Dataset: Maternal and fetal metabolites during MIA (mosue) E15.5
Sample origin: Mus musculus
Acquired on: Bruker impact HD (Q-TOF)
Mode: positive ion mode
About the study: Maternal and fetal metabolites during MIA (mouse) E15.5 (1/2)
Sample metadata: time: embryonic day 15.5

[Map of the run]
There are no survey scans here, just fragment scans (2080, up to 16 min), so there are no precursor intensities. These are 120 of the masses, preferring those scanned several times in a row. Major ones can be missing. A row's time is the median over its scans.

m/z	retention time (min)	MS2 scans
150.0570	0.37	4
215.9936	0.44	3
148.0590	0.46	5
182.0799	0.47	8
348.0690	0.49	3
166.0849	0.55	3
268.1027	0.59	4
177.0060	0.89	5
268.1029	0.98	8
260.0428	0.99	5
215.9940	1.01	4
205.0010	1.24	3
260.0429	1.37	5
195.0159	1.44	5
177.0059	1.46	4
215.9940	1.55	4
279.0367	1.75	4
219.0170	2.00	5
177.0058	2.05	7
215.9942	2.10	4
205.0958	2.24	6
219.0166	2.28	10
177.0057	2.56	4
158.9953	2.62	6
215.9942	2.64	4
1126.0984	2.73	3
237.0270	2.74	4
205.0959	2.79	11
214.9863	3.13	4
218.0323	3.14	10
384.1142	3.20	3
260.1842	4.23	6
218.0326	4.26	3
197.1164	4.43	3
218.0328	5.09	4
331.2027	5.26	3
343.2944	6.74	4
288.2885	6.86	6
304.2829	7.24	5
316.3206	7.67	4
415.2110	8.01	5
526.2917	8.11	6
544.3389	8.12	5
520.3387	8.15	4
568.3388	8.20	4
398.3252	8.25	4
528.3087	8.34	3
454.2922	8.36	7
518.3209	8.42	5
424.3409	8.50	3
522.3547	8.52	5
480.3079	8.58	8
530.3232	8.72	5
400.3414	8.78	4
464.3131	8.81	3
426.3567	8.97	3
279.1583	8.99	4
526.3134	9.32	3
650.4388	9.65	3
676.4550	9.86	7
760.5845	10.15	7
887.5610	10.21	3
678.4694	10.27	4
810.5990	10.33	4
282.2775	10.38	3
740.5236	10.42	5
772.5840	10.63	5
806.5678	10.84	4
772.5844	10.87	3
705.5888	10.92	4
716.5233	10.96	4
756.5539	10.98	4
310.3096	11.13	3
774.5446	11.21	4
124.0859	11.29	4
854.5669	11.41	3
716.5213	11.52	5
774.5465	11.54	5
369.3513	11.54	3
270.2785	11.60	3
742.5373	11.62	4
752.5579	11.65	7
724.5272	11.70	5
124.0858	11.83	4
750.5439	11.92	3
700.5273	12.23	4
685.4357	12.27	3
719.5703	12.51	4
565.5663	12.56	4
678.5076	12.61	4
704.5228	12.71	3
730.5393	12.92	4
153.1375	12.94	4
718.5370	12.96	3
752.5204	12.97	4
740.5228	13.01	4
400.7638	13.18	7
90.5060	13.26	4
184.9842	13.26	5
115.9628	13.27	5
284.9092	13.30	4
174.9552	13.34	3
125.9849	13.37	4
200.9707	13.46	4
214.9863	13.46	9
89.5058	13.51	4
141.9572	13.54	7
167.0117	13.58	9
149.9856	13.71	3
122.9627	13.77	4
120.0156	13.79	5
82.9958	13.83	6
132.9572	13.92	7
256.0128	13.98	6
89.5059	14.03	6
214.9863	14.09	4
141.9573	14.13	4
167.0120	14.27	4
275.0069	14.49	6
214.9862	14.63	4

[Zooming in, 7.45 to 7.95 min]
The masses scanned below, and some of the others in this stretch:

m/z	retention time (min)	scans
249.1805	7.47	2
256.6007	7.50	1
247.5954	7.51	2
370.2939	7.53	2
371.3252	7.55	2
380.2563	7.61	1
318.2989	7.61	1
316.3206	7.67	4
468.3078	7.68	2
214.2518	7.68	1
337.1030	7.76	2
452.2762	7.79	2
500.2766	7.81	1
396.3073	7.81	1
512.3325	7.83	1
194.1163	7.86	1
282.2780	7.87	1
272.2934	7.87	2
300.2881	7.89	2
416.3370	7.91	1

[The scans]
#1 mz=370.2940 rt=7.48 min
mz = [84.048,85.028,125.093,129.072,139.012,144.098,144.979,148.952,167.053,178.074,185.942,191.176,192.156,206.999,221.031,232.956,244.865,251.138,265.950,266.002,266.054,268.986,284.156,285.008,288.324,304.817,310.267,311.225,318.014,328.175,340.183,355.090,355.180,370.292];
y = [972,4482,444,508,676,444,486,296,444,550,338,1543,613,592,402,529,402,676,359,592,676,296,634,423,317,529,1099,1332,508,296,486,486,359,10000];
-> Composition C21H40NO4+; not identified further.

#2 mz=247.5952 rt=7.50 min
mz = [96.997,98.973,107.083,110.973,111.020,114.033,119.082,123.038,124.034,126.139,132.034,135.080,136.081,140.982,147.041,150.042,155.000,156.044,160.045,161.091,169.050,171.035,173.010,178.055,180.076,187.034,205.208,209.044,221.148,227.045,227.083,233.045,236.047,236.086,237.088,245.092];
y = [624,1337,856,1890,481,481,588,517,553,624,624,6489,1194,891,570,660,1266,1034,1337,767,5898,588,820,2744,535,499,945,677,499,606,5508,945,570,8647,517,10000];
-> Formula: undetermined. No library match.

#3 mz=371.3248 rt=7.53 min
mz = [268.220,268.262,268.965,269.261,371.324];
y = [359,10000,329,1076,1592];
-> Ion formula probably C21H43N2O3+. A better scan would help confirm this.
Annotated peaks: m/z 371.324 precursor; m/z 268.262 C17H34NO+

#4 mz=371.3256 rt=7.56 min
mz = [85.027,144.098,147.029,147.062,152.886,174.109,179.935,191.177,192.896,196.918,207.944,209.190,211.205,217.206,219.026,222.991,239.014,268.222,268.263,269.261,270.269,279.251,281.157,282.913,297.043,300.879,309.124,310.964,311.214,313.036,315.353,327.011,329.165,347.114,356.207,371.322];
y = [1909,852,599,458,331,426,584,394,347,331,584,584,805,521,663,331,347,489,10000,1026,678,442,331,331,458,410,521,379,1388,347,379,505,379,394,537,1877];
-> Ion formula probably C21H43N2O3+. A better scan would help confirm this.
Annotated peaks: m/z 371.322 precursor; m/z 268.263 C17H34NO+; m/z 211.205 C14H27O+; m/z 209.190 C14H25O+; m/z 85.027 C4H5O2+

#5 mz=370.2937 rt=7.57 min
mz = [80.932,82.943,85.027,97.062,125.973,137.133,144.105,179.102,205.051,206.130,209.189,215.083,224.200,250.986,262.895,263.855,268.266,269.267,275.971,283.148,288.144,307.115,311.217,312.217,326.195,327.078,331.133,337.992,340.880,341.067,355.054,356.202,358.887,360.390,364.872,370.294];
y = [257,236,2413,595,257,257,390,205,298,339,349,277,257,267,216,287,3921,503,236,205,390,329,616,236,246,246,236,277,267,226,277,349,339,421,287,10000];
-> Composition C21H40NO4+; not identified further. A better scan would help confirm this.

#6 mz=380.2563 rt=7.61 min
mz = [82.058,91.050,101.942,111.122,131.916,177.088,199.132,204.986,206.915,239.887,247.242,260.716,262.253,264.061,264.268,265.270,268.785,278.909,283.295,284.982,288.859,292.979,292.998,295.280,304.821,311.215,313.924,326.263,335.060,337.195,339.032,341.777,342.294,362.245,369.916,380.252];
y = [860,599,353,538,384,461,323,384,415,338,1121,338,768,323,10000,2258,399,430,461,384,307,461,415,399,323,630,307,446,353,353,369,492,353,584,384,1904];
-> Composition C18H39NO5P+; not identified further.

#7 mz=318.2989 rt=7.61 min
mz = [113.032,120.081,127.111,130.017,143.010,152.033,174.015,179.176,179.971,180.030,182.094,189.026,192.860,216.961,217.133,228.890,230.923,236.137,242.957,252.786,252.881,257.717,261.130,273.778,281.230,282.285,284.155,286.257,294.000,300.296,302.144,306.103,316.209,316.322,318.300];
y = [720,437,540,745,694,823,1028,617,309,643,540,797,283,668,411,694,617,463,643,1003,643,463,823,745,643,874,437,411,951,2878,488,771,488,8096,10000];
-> Ion formula probably C18H40NO3+. Some main peaks are unassigned, so the spectrum may be mixed.

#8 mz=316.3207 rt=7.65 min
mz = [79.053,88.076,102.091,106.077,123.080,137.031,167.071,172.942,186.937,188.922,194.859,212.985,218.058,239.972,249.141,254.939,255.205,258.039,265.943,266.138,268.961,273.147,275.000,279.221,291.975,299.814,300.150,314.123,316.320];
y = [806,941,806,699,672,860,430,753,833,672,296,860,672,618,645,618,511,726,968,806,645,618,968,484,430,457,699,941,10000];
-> Ion formula probably C19H42NO2+.

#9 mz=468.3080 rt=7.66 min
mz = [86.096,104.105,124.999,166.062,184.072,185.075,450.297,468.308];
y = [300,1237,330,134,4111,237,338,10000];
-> lysophosphatidylcholine; LPC 14:0; C22H46NO7P; [M+H]+. Branching and the place of the chain on the backbone are not determined.
Annotated peaks: m/z 468.308 precursor; m/z 450.297 C22H45NO6P+ loss of H2O; m/z 184.072 C5H15NO4P+; m/z 124.999 C2H6O4P+; m/z 86.096 C5H12N+

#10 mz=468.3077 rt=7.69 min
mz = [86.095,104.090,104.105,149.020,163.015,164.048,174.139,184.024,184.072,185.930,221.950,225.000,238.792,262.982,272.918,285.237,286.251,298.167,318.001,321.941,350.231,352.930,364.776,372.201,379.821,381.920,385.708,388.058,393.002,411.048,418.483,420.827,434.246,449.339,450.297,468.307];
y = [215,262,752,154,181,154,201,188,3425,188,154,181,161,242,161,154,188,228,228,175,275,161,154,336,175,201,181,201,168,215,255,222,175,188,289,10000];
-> Fragments are those of a lysophosphatidylcholine. Mass fits LPC 14:0, C22H46NO7P, as [M+H]+.
Annotated peaks: m/z 468.307 precursor; m/z 450.297 C22H45NO6P+ loss of H2O; m/z 350.231 C20H32NO4+; m/z 286.251 C20H32N+; m/z 184.072 C5H15NO4P+; m/z 163.015 C5H8O4P+; m/z 104.105 C5H14NO+; m/z 86.095 C5H12N+

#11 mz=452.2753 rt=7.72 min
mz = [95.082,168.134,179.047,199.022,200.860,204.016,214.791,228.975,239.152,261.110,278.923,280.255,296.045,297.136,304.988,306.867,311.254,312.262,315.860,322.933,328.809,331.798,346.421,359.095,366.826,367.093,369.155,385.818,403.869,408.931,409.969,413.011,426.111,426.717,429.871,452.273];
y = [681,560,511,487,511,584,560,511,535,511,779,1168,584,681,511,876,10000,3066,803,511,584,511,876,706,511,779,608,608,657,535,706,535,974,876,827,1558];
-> Fragments are those of a lysophosphatidylethanolamine. Mass fits LPE 16:1, C21H42NO7P, as [M+H]+.

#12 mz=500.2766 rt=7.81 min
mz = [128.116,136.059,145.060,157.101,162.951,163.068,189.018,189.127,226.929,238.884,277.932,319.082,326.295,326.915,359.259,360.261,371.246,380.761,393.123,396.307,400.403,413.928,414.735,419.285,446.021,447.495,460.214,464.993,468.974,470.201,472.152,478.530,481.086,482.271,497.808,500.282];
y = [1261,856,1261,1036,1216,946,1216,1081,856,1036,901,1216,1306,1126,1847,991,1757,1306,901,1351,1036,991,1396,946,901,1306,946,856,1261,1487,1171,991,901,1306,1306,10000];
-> Level 3: LPE 20:5 | C25H42NO7P | [M+H]+.
Annotated peaks: m/z 396.307 C23H42NO4+; m/z 189.127 C13H17O+; m/z 189.018 C6H8NO4P+•; m/z 157.101 C12H13+; m/z 136.059 C4H10NO4+

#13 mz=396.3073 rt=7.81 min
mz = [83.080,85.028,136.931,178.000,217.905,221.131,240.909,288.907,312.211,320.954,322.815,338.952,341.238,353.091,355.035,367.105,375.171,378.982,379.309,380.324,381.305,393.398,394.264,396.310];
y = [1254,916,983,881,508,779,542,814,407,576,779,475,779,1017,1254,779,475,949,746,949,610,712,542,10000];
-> Ion formula probably C23H42NO4+. A better scan would help confirm this.

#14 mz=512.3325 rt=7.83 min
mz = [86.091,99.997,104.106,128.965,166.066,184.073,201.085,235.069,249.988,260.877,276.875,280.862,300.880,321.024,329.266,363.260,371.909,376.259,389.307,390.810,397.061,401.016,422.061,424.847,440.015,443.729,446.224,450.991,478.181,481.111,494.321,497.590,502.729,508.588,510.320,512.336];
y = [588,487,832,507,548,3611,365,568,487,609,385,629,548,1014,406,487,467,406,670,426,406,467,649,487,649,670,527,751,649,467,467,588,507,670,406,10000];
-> Precursor loses H2O to 494.321. Formula: undetermined. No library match.

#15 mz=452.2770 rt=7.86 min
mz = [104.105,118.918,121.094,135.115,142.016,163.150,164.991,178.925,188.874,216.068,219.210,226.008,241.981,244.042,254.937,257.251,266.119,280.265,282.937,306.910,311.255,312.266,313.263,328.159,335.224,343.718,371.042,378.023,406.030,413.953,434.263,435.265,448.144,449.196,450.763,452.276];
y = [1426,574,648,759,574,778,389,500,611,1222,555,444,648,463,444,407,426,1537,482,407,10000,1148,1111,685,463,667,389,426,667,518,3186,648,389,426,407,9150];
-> Level 3: LPE 16:1 | C21H42NO7P | [M+H]+. The chain is known only by its carbons and double bonds.
Annotated peaks: m/z 452.276 precursor; m/z 434.263 C21H41NO6P+ loss of H2O; m/z 311.255 C19H35O3+; m/z 219.210 C16H27+

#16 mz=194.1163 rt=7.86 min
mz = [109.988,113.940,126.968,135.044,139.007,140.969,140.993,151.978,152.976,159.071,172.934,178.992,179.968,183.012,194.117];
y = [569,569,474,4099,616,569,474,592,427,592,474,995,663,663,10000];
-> Ion formula probably C11H16NO2+. A better scan would help confirm this.

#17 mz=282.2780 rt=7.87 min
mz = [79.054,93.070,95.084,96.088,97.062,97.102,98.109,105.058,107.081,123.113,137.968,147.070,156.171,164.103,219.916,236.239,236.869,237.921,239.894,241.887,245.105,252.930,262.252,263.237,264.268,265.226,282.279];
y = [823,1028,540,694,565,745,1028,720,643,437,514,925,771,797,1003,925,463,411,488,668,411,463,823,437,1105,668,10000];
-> Ion formula probably C18H36NO+.

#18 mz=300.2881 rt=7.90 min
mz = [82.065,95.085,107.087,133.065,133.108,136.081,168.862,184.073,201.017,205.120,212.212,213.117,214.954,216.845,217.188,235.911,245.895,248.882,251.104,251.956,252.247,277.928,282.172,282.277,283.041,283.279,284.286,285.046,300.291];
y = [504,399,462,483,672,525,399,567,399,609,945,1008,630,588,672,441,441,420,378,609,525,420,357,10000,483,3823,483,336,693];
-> Likely formula C18H37NO2 ([M+H]+, ion C18H38NO2+).
Annotated peaks: m/z 300.291 precursor; m/z 282.277 C18H36NO+ loss of H2O; m/z 82.065 C5H8N+

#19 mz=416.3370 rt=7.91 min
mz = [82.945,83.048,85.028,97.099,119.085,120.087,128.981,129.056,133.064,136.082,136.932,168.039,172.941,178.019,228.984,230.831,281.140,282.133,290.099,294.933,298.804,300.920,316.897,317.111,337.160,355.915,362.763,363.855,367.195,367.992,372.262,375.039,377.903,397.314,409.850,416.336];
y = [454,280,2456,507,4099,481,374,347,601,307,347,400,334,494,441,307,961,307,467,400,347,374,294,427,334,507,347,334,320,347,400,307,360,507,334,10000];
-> A weak lead: CAR 16:0;O, C23H45NO5, [M+H]+. A better scan would help confirm this.
Annotated peaks: m/z 416.336 precursor; m/z 133.064 C9H9O+; m/z 119.085 C9H11+; m/z 85.028 C4H5O2+

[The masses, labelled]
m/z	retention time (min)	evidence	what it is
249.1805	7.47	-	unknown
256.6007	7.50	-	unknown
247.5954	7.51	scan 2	unknown
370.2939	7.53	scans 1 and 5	probably C21H40NO4+
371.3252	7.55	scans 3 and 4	tentatively C21H43N2O3+
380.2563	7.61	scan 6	probably C18H39NO5P+
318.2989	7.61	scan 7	tentatively C18H40NO3+ (the spectrum may be mixed)
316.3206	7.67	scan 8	tentatively C19H42NO2+
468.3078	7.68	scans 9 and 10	LPC 14:0, C22H46NO7P [M+H]+
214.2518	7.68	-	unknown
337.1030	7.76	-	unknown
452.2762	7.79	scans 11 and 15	LPE 16:1, C21H42NO7P [M+H]+
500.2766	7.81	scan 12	LPE 20:5, C25H42NO7P [M+H]+
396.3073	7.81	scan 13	tentatively C23H42NO4+
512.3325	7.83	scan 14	unknown
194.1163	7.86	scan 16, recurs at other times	tentatively C11H16NO2+ (perhaps background, or a peak's tail)
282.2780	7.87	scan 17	tentatively C18H36NO+
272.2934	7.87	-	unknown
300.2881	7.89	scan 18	probably C18H37NO2 [M+H]+
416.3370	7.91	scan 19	tentatively CAR 16:0;O, C23H45NO5 [M+H]+